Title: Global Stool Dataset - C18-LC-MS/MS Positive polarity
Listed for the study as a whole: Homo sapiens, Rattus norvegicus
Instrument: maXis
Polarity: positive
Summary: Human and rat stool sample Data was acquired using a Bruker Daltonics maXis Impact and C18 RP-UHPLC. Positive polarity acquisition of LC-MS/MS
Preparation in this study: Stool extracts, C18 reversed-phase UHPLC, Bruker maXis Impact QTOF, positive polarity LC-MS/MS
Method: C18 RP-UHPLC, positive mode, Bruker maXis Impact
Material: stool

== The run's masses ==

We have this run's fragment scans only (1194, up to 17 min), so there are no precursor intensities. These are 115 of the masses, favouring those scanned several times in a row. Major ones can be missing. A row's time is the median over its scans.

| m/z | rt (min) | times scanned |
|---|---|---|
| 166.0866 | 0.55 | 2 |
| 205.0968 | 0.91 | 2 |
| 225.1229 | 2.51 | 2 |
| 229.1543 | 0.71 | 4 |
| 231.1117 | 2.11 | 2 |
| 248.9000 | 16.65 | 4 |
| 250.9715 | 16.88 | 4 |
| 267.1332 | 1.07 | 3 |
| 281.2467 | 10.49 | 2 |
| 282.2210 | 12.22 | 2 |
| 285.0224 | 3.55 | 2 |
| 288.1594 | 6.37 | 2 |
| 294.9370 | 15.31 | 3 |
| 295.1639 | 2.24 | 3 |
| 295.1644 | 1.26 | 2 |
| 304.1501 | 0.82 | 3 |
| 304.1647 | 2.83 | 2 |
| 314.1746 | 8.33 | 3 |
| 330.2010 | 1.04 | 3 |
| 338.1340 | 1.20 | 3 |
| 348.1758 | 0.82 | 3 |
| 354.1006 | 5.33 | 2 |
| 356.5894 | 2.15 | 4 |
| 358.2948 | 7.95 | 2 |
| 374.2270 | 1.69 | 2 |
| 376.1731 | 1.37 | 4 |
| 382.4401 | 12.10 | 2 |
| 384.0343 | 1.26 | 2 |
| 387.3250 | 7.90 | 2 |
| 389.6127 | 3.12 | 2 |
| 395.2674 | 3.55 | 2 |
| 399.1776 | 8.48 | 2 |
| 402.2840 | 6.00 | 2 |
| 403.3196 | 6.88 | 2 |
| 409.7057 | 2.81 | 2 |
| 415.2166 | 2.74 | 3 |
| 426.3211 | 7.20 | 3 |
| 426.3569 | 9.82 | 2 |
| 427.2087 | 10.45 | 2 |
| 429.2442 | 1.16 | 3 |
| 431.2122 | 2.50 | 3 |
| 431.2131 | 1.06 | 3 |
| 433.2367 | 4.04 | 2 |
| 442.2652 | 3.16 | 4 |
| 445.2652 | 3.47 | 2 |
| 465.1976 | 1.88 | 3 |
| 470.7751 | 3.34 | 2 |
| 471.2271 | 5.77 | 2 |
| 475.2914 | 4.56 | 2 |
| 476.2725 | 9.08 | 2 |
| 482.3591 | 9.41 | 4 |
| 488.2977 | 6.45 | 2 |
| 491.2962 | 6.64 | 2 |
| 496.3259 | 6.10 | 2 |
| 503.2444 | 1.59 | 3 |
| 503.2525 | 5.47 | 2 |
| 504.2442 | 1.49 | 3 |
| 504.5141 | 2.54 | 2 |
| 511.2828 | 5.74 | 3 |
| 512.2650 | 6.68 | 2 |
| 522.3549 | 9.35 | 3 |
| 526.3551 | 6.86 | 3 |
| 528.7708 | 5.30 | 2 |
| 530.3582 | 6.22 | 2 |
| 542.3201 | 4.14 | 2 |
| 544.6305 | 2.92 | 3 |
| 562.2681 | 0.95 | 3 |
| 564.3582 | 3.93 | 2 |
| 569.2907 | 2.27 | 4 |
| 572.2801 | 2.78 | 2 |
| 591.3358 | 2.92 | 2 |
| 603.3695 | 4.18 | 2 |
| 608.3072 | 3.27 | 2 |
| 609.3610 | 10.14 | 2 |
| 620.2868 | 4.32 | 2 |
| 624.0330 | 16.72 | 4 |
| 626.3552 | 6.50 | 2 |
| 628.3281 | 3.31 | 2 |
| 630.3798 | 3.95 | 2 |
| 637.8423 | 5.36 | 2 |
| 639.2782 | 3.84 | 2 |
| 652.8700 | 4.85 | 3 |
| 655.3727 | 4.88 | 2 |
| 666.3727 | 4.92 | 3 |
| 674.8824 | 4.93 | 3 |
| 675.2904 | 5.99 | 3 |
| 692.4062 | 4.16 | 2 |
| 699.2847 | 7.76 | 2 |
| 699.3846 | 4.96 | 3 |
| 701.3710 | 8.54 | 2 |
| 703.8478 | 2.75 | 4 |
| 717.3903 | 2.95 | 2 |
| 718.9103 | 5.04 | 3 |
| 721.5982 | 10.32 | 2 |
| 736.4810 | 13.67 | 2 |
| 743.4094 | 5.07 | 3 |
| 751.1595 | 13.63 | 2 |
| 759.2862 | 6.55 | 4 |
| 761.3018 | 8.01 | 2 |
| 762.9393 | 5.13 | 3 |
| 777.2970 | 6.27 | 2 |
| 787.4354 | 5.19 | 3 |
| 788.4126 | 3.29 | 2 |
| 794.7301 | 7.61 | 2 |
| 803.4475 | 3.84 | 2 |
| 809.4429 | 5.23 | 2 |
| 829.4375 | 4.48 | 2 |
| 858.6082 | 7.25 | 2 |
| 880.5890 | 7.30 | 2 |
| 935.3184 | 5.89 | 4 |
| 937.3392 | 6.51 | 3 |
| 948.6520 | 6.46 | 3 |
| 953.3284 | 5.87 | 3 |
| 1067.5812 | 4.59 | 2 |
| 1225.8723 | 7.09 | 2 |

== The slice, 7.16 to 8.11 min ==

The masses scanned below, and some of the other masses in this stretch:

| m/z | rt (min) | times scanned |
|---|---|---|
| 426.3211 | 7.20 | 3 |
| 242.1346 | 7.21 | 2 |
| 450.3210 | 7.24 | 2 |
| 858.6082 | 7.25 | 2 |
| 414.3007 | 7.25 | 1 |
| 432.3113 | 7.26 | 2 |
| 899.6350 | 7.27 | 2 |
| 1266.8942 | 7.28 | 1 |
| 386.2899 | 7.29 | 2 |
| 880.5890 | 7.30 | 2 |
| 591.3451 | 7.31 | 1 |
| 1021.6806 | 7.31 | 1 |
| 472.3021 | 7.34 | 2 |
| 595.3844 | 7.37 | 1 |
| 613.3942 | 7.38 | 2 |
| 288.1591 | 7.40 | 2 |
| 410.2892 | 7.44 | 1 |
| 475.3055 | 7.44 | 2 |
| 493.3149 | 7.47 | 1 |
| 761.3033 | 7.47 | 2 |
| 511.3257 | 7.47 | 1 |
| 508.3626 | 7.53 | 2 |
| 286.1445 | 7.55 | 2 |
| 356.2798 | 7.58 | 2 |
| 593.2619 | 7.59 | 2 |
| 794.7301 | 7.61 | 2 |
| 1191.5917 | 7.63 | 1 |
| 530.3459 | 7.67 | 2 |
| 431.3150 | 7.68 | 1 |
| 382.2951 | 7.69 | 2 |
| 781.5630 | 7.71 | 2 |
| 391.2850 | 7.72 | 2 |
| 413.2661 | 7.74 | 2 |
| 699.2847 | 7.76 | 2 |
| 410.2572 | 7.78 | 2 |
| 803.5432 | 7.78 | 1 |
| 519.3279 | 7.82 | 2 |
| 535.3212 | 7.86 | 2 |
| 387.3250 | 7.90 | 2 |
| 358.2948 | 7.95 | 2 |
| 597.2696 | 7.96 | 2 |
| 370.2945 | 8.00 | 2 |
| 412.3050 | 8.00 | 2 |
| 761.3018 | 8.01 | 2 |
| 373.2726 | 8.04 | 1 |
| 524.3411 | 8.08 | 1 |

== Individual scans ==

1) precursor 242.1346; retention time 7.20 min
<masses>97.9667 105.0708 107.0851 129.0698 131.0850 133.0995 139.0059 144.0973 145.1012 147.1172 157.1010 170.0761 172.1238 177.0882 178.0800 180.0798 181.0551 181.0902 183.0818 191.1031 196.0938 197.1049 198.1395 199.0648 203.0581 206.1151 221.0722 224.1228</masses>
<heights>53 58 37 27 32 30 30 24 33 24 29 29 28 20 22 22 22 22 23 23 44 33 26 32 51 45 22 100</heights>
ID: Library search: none. Formula: undetermined. Precursor loses H2O to 224.1228. Small ions: 105.0708 C8H9+.

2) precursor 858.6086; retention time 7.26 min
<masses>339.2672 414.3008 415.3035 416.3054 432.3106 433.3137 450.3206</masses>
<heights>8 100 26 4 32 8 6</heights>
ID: Best ion formula, uncertain: C50H84NO10+. This ion alone may not settle the call. Confidence 0.61.
Fragment ions: m/z 339.2672 C24H35O+ | m/z 414.3008 C26H40NO3+ | m/z 432.3106 C26H42NO4+ | m/z 450.3206 C26H44NO5+

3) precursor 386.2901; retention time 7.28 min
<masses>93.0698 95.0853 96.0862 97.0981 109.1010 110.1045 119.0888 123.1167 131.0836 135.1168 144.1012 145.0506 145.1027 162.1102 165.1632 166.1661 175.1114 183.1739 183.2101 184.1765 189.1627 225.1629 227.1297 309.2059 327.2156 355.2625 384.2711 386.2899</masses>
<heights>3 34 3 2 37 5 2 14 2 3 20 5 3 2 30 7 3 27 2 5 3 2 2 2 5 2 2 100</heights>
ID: C21H40NO5+; most likely C21H39NO5 as [M+H]+. No structure assigned. Confidence 0.82.
Fragment ions: m/z 93.0698 C7H9+ | m/z 95.0853 C7H11+ | m/z 109.1010 C8H13+ | m/z 123.1167 C9H15+ | m/z 135.1168 C10H15+ | m/z 144.1012 C7H14NO2+ | m/z 145.0506 C9H7NO+• | m/z 165.1632 C12H21+ | m/z 175.1114 C12H15O+ | m/z 183.1739 C12H23O+ | m/z 183.2101 C13H27+ | m/z 189.1627 C14H21+ | m/z 309.2059 C18H29O4+ | m/z 327.2156 C18H31O5+ | m/z 386.2899 C21H40NO5+ (precursor)

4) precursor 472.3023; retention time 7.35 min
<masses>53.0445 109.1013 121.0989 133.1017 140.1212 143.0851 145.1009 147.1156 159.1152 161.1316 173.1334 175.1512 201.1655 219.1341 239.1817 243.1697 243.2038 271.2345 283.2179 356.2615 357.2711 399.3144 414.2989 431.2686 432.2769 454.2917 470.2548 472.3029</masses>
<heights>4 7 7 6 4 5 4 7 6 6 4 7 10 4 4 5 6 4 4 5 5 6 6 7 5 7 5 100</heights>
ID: Best ion formula, uncertain: C26H43NNaO5+. A better scan would help confirm this.

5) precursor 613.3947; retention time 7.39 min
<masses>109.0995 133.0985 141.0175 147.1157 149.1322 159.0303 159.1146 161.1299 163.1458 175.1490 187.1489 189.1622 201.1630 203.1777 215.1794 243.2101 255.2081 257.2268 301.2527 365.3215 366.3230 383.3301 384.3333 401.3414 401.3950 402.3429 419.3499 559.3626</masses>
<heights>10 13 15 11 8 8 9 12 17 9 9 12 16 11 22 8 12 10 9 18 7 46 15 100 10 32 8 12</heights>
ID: C33H57O10+; most likely C33H56O10 as [M+H]+. No structure assigned. Confidence 0.87. Class: Steroids and steroid derivatives.
Fragment ions: m/z 141.0175 C6H5O4+ | m/z 147.1157 C11H15+ | m/z 149.1322 C11H17+ | m/z 189.1622 C14H21+ | m/z 201.1630 C15H21+ | m/z 203.1777 C15H23+ | m/z 215.1794 C16H23+ | m/z 243.2101 C18H27+ | m/z 255.2081 C19H27+ | m/z 257.2268 C19H29+ | m/z 301.2527 C21H33O+ | m/z 383.3301 C27H43O+ | m/z 401.3414 C27H45O2+ | m/z 401.3950 C25H53O3+ | m/z 419.3499 C27H47O3+ | m/z 559.3626 C33H51O7+

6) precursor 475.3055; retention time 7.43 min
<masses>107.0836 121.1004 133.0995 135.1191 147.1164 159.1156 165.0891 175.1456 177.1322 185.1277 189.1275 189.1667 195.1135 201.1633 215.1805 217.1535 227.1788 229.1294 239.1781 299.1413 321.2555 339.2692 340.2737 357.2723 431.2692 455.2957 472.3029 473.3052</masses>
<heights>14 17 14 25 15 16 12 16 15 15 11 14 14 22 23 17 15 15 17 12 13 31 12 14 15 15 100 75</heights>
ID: Best ion formula, uncertain: C28H43O6+. A better scan would help confirm this. Much of the strong signal is not assigned to this ion.

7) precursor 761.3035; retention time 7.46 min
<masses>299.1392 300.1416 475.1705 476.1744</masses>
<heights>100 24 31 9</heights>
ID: Tentatively Bilirubin glucuronide, C=CC1=C(C)C(=Cc2[nH]c(Cc3[nH]c(C=C4NC(=O)C(C)=C4C=C)c(C)c3CCC(=O)O)c(CCC(=O)OC3OC(C(=O)O)C(O)C(O)C3O)c2C)NC1=O or a related isomer (C39H44N4O12, [M+H]+). Confidence 0.53. Class: Tetrapyrroles and derivatives.
Fragment ions: m/z 299.1392 C17H19N2O3+
Possible structures for C39H44N4O12 [M+H]+ (probability): 23% Bilirubin glucuronide, C=CC1=C(C)C(=Cc2[nH]c(Cc3[nH]c(C=C4NC(=O)C(C)=C4C=C)c(C)c3CCC(=O)O)c(CCC(=O)OC3OC(C(=O)O)C(O)C(O)C3O)c2C)NC1=O | 21% mono(glucosyluronic acid)bilirubin, C=CC1=C(C)C(=Cc2[nH]c(Cc3[nH]c(C=C4NC(=O)C(C)=C4C=C)c(C)c3CCC(=O)OC3OC(C(=O)O)C(O)C(O)C3O)c(CCC(=O)O)c2C)NC1=O | 3% C=CC1=C(C)C(=Cc2[nH]c(Cc3[nH]c(C=C4NC(=O)C(C)=C4C=C)c(C)c3CCC(=O)O)c(CCC(=O)OC3C(O)C(O)OC(C(=O)O)C3O)c2C)NC1=O | 3% C=CC1=C(C)C(=Cc2[nH]c(Cc3[nH]c(C=C4NC(=O)C(C)=C4C=C)c(C)c3CCC(=O)O)c(CCC(=O)OC3C(O)OC(C(=O)O)C(O)C3O)c2C)NC1=O | 50% none of these

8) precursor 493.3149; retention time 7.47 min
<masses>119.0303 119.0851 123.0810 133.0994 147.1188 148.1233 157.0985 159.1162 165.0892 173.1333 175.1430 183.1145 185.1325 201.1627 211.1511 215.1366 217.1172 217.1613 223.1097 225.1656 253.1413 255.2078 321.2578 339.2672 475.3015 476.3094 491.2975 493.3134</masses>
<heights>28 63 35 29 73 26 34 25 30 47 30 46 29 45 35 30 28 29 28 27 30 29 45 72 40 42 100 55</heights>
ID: Best ion formula, uncertain: C28H45O7+.

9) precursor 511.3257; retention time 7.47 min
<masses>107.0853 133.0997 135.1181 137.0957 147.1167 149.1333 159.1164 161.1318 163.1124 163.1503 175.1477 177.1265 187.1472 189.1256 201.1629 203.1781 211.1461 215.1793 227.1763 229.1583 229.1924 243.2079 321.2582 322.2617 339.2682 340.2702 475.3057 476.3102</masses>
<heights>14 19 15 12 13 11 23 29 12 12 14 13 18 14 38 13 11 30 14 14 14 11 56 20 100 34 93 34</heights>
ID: Best ion formula, uncertain: C28H47O8+. This ion alone may not settle the call. Confidence 0.74.
Fragment ions: m/z 107.0853 C8H11+ | m/z 133.0997 C10H13+ | m/z 137.0957 C9H13O+ | m/z 147.1167 C11H15+ | m/z 159.1164 C12H15+ | m/z 161.1318 C12H17+ | m/z 163.1124 C11H15O+ | m/z 175.1477 C13H19+ | m/z 177.1265 C12H17O+ | m/z 187.1472 C14H19+ | m/z 189.1256 C13H17O+ | m/z 201.1629 C15H21+ | m/z 203.1781 C15H23+ | m/z 211.1461 C16H19+ | m/z 215.1793 C16H23+ | m/z 229.1583 C16H21O+ | m/z 475.3057 C28H43O6+

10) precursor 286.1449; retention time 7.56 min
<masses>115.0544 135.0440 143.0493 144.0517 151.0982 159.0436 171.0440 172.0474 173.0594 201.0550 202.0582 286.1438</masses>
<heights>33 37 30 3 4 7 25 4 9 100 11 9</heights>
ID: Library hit: Piperine; C17H19NO3; [M+H]+; O=C(C=CC=Cc1ccc2c(c1)OCO2)N1CCCCC1. Compound class: Alkaloids and derivatives.
Fragment ions: m/z 115.0544 C9H7+ | m/z 135.0440 C8H7O2+ | m/z 143.0493 C10H7O+ | m/z 159.0436 C10H7O2+ | m/z 171.0440 C11H7O2+ | m/z 173.0594 C11H9O2+ from *C=CC=Cc1ccc2c(c1)OCO2 | m/z 201.0550 C12H9O3+ from *C(=O)C=CC=Cc1ccc2c(c1)OCO2 | m/z 286.1438 C17H20NO3+ (precursor)

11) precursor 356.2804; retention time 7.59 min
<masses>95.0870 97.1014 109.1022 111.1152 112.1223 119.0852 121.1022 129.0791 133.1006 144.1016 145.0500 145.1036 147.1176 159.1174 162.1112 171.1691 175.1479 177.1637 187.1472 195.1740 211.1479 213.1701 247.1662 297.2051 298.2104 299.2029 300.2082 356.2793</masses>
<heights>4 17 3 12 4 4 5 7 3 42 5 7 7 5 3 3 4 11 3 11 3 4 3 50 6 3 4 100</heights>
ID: A weak lead: CAR 13:1, C20H37NO4, [M+H]+. Confidence 0.54.
Fragment ions: m/z 97.1014 C7H13+ | m/z 111.1152 C8H15+ | m/z 119.0852 C9H11+ | m/z 133.1006 C10H13+ | m/z 144.1016 C7H14NO2+ | m/z 145.0500 C6H9O4+ | m/z 159.1174 C12H15+ | m/z 162.1112 C7H16NO3+ | m/z 175.1479 C13H19+ | m/z 177.1637 C13H21+ | m/z 187.1472 C14H19+ | m/z 195.1740 C13H23O+ | m/z 297.2051 C17H29O4+ | m/z 356.2793 C20H38NO4+ (precursor)

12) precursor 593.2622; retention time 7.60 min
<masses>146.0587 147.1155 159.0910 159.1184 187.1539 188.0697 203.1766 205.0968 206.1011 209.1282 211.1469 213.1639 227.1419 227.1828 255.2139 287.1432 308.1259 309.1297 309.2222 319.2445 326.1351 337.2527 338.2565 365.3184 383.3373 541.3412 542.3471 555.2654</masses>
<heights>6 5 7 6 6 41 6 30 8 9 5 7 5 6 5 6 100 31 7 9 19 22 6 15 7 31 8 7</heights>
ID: Elutes with scan 10, and together they fit one molecule, C17H19NO3, as [M+H]+ there and [2M+Na]+ here. The ion is then C34H38N2NaO6+.
Fragment ions: m/z 146.0587 C9H8NO+ | m/z 147.1155 C11H15+ | m/z 159.0910 C10H11N2+ | m/z 188.0697 C11H10NO2+ | m/z 211.1469 C16H19+ | m/z 213.1639 C16H21+ | m/z 227.1419 C16H19O+ | m/z 287.1432 C21H19O+ | m/z 309.2222 C22H29O+ | m/z 337.2527 C24H33O+

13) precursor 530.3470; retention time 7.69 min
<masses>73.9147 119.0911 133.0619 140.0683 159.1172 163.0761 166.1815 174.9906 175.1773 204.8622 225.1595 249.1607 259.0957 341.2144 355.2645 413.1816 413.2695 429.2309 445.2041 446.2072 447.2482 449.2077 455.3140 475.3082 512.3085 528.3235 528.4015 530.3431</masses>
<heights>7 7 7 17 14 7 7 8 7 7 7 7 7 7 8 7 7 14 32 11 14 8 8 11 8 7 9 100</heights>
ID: Best ion formula, uncertain: C29H49NNaO6+. A better scan would help confirm this.

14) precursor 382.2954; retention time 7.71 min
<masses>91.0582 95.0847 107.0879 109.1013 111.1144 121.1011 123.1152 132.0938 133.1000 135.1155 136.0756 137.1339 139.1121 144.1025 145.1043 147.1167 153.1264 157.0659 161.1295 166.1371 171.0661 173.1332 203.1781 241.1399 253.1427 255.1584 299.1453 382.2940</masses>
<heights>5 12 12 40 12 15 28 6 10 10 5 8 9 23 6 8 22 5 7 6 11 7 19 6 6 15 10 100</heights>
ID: Best ion formula, uncertain: C22H40NO4+. Confidence 0.82.
Fragment ions: m/z 95.0847 C7H11+ | m/z 109.1013 C8H13+ | m/z 121.1011 C9H13+ | m/z 123.1152 C9H15+ | m/z 132.0938 C10H12+• | m/z 133.1000 C10H13+ | m/z 135.1155 C10H15+ | m/z 136.0756 C8H10NO+ | m/z 139.1121 C9H15O+ | m/z 144.1025 C7H14NO2+ | m/z 147.1167 C11H15+ | m/z 153.1264 C10H17O+ | m/z 173.1332 C13H17+ | m/z 203.1781 C15H23+ | m/z 253.1427 C14H21O4+ | m/z 255.1584 C14H23O4+

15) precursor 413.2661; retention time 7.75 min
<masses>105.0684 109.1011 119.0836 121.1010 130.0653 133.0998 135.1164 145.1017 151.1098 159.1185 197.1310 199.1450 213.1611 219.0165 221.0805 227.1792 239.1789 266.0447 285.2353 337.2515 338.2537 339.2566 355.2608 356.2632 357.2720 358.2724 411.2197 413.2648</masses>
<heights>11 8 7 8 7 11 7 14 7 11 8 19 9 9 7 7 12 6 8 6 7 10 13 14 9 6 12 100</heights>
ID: Best ion formula, uncertain: C24H38NaO4+. Confidence 0.84.
Fragment ions: m/z 105.0684 C8H9+ | m/z 109.1011 C8H13+ | m/z 121.1010 C9H13+ | m/z 133.0998 C10H13+ | m/z 135.1164 C10H15+ | m/z 145.1017 C11H13+ | m/z 151.1098 C8H16NaO+ | m/z 197.1310 C15H17+ | m/z 221.0805 C12H13O4+ | m/z 227.1792 C17H23+ | m/z 239.1789 C18H23+ | m/z 413.2648 C24H38NaO4+ (precursor)
Possible structures for C24H38O4 [M+Na]+ (probability): 17% 3a,7k-chenodeoxy-cholic-acid, CC(CCC(=O)O)C1CCC2C3C(=O)CC4CC(O)CCC4(C)C3CCC12C | 8% Apocholic acid, CC(CCC(=O)O)C1CCC2=C3CCC4CC(O)CCC4(C)C3CC(O)C21C | 7% 12alpha-hydroxy-3-oxo-5beta-cholan-24-oate, CC(CCC(=O)O)C1CCC2C3CCC4CC(=O)CCC4(C)C3CC(O)C12C | 6% 12-Ketolithocholic acid, CC(CCC(=O)O)C1CCC2C3CCC4CC(O)CCC4(C)C3CC(=O)C12C | 62% none of these

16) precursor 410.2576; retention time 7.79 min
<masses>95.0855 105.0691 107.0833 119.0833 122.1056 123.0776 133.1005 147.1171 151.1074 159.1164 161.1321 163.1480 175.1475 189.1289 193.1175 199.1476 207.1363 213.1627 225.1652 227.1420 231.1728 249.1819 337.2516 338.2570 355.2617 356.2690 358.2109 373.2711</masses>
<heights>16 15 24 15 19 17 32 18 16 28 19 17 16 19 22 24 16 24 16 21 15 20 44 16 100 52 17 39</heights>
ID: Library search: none. Formula: undetermined. Small ions: 163.1480 C12H19+, 161.1321 C12H17+, 159.1164 C12H15+, 147.1171 C11H15+, 133.1005 C10H13+, 105.0691 C8H9+, 95.0855 C7H11+.

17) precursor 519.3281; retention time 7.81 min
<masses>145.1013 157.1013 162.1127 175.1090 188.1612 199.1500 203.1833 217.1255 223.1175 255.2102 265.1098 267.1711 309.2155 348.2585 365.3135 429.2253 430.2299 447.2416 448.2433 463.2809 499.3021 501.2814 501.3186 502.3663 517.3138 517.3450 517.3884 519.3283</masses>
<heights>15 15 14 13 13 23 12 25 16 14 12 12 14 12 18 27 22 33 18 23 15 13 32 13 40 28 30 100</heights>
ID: Best ion formula, uncertain: C28H48NaO7+.

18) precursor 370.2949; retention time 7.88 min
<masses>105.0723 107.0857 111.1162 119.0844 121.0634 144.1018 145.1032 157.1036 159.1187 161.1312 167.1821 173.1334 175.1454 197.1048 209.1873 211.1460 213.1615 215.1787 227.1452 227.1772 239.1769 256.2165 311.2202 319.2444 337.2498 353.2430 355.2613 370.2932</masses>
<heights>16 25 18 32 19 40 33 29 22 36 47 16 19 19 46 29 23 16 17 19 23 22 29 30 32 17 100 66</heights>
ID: Best ion formula, uncertain: C21H40NO4+. Much of the strong signal is not assigned to this ion.

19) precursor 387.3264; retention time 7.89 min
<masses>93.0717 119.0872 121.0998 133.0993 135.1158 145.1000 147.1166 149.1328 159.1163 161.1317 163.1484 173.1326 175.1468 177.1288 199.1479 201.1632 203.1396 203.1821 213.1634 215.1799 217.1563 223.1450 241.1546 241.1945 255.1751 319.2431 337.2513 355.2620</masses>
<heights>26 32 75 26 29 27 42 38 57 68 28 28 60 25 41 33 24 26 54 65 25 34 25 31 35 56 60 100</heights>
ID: Best ion formula, uncertain: C26H43O2+. Confidence 0.75.
Fragment ions: m/z 121.0998 C9H13+ | m/z 135.1158 C10H15+ | m/z 145.1000 C11H13+ | m/z 147.1166 C11H15+ | m/z 149.1328 C11H17+ | m/z 159.1163 C12H15+ | m/z 161.1317 C12H17+ | m/z 163.1484 C12H19+ | m/z 173.1326 C13H17+ | m/z 175.1468 C13H19+ | m/z 199.1479 C15H19+ | m/z 201.1632 C15H21+ | m/z 213.1634 C16H21+ | m/z 215.1799 C16H23+ | m/z 217.1563 C15H21O+ | m/z 241.1945 C18H25+

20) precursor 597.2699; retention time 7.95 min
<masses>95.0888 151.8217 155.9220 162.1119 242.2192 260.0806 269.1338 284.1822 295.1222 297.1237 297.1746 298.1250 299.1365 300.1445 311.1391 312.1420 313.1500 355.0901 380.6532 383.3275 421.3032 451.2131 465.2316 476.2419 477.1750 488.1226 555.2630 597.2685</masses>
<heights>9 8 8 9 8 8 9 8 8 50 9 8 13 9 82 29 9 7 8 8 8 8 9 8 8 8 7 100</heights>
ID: C34H37N4O6+; most likely C34H36N4O6 as [M+H]+. No structure assigned. A better scan would help confirm this. Confidence 0.82.
Fragment ions: m/z 162.1119 C7H16NO3+ | m/z 260.0806 C16H10N3O+ | m/z 295.1222 C21H15N2+ | m/z 297.1237 C17H17N2O3+ | m/z 297.1746 C10H25N4O6+ | m/z 299.1365 C17H19N2O3+ | m/z 300.1445 C14H22NO6+ | m/z 311.1391 C18H19N2O3+ | m/z 313.1500 C13H21N4O5+ | m/z 355.0901 C18H15N2O6+ | m/z 451.2131 C28H27N4O2+ | m/z 465.2316 C31H31NO3+• | m/z 476.2419 C29H34NO5+ | m/z 477.1750 C25H25N4O6+ | m/z 597.2685 C34H37N4O6+ (precursor)

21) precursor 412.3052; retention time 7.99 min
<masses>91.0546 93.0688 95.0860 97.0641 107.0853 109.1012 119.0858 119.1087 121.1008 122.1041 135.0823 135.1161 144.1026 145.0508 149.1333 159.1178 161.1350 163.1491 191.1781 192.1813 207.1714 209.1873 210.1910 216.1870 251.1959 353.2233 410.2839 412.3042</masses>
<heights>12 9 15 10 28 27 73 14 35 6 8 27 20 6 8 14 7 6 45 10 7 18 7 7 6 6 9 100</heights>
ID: Best ion formula, uncertain: C23H42NO5+. Confidence 0.80.
Fragment ions: m/z 91.0546 C7H7+ | m/z 93.0688 C7H9+ | m/z 95.0860 C7H11+ | m/z 97.0641 C6H9O+ | m/z 107.0853 C8H11+ | m/z 109.1012 C8H13+ | m/z 119.0858 C9H11+ | m/z 121.1008 C9H13+ | m/z 135.1161 C10H15+ | m/z 144.1026 C7H14NO2+ | m/z 191.1781 C14H23+ | m/z 412.3042 C23H42NO5+ (precursor)

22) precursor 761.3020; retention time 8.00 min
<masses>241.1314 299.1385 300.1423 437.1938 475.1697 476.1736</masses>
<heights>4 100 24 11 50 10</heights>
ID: Best ion formula, uncertain: C39H45N4O12+. Confidence 0.69.
Fragment ions: m/z 241.1314 C15H17N2O+ | m/z 299.1385 C17H19N2O3+ | m/z 475.1697 C23H27N2O9+

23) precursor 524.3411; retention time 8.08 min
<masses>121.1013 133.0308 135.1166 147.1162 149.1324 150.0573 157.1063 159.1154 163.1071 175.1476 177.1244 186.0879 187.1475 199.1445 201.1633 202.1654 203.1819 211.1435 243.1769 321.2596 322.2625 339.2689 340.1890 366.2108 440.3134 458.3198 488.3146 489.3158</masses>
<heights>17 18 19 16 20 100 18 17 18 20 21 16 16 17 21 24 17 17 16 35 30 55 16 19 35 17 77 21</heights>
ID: Tentatively Met-CDCA, CSCCC(NC(=O)CCC(C)C1CCC2C3C(O)CC4CC(O)CCC4(C)C3CCC12C)C(=O)O or a related isomer (C29H49NO5S, [M+H]+). Confidence 0.64. Class: Steroids and steroid derivatives.
Fragment ions: m/z 121.1013 C9H13+ | m/z 133.0308 C5H9O2S+ | m/z 135.1166 C10H15+ | m/z 147.1162 C11H15+ | m/z 149.1324 C11H17+ | m/z 150.0573 C5H12NO2S+ | m/z 159.1154 C12H15+ | m/z 175.1476 C13H19+ | m/z 187.1475 C14H19+ | m/z 201.1633 C15H21+ | m/z 203.1819 C12H27S+ | m/z 243.1769 C14H27OS+ | m/z 321.2596 C21H37S+ | m/z 366.2108 C20H32NO3S+ | m/z 440.3134 C28H42NO3+ | m/z 488.3146 C29H46NO3S+
Possible structures for C29H49NO5S [M+H]+ (probability): 16% Met-CDCA, CSCCC(NC(=O)CCC(C)C1CCC2C3C(O)CC4CC(O)CCC4(C)C3CCC12C)C(=O)O | 5% Met-DCA, CSCCC(NC(=O)CCC(C)C1CCC2C3CCC4CC(O)CCC4(C)C3CC(O)C12C)C(=O)O | 79% none of these

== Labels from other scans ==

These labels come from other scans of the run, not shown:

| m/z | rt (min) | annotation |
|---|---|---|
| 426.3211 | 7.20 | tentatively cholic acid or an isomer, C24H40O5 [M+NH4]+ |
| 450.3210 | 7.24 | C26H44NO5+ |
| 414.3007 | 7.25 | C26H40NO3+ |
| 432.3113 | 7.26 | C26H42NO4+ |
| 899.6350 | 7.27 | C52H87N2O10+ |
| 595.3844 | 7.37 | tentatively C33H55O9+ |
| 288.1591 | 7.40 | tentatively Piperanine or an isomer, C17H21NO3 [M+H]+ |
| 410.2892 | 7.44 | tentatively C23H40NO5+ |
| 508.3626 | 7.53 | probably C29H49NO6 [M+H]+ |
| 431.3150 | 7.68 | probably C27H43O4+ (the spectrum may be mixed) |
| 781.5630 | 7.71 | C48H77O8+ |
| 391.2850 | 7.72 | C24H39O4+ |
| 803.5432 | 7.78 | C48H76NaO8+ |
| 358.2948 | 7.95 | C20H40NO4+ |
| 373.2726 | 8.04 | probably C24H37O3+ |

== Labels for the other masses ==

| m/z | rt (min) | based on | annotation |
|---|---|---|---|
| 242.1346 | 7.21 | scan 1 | unknown |
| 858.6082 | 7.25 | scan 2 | tentatively C50H84NO10+ |
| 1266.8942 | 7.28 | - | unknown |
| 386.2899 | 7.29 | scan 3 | probably C21H39NO5 [M+H]+ |
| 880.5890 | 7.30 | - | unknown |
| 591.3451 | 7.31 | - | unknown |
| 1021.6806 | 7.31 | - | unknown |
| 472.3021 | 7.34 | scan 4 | tentatively C26H43NNaO5+ |
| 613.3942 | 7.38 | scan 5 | probably C33H56O10 [M+H]+ |
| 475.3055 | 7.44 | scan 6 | tentatively C28H43O6+ (the spectrum may be mixed) |
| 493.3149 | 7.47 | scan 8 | tentatively C28H45O7+ |
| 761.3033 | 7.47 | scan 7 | tentatively Bilirubin glucuronide or an isomer, C39H44N4O12 [M+H]+ |
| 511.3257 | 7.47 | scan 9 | tentatively C28H47O8+ |
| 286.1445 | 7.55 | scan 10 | putatively Piperine, C17H19NO3 [M+H]+ |
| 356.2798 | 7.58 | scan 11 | tentatively CAR 13:1, C20H37NO4 [M+H]+ |
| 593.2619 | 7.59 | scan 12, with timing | probably [2M+Na]+ of the molecule that gives 286.1445 (putatively Piperine) |
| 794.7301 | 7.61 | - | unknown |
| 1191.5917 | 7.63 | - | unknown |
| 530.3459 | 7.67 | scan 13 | tentatively C29H49NNaO6+ |
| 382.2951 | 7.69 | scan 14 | tentatively C22H40NO4+ |
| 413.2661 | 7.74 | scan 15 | tentatively C24H38NaO4+ |
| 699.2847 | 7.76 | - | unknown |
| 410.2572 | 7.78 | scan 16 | unknown |
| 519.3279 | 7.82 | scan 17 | tentatively C28H48NaO7+ |
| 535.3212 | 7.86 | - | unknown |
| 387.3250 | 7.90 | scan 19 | tentatively C26H43O2+ |
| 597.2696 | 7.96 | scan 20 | probably C34H36N4O6 [M+H]+ |
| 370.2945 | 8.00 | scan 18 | tentatively C21H40NO4+ (the spectrum may be mixed) |
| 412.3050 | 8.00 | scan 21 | tentatively C23H42NO5+ |
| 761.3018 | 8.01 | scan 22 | tentatively C39H45N4O12+ |
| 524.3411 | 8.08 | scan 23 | tentatively Met-CDCA or an isomer, C29H49NO5S [M+H]+ |

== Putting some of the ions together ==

- At 7.55 min, 2 masses probably come from one molecule, putatively Piperine (C17H19NO3): 286.1445 [M+H]+ and 593.2619 [2M+Na]+.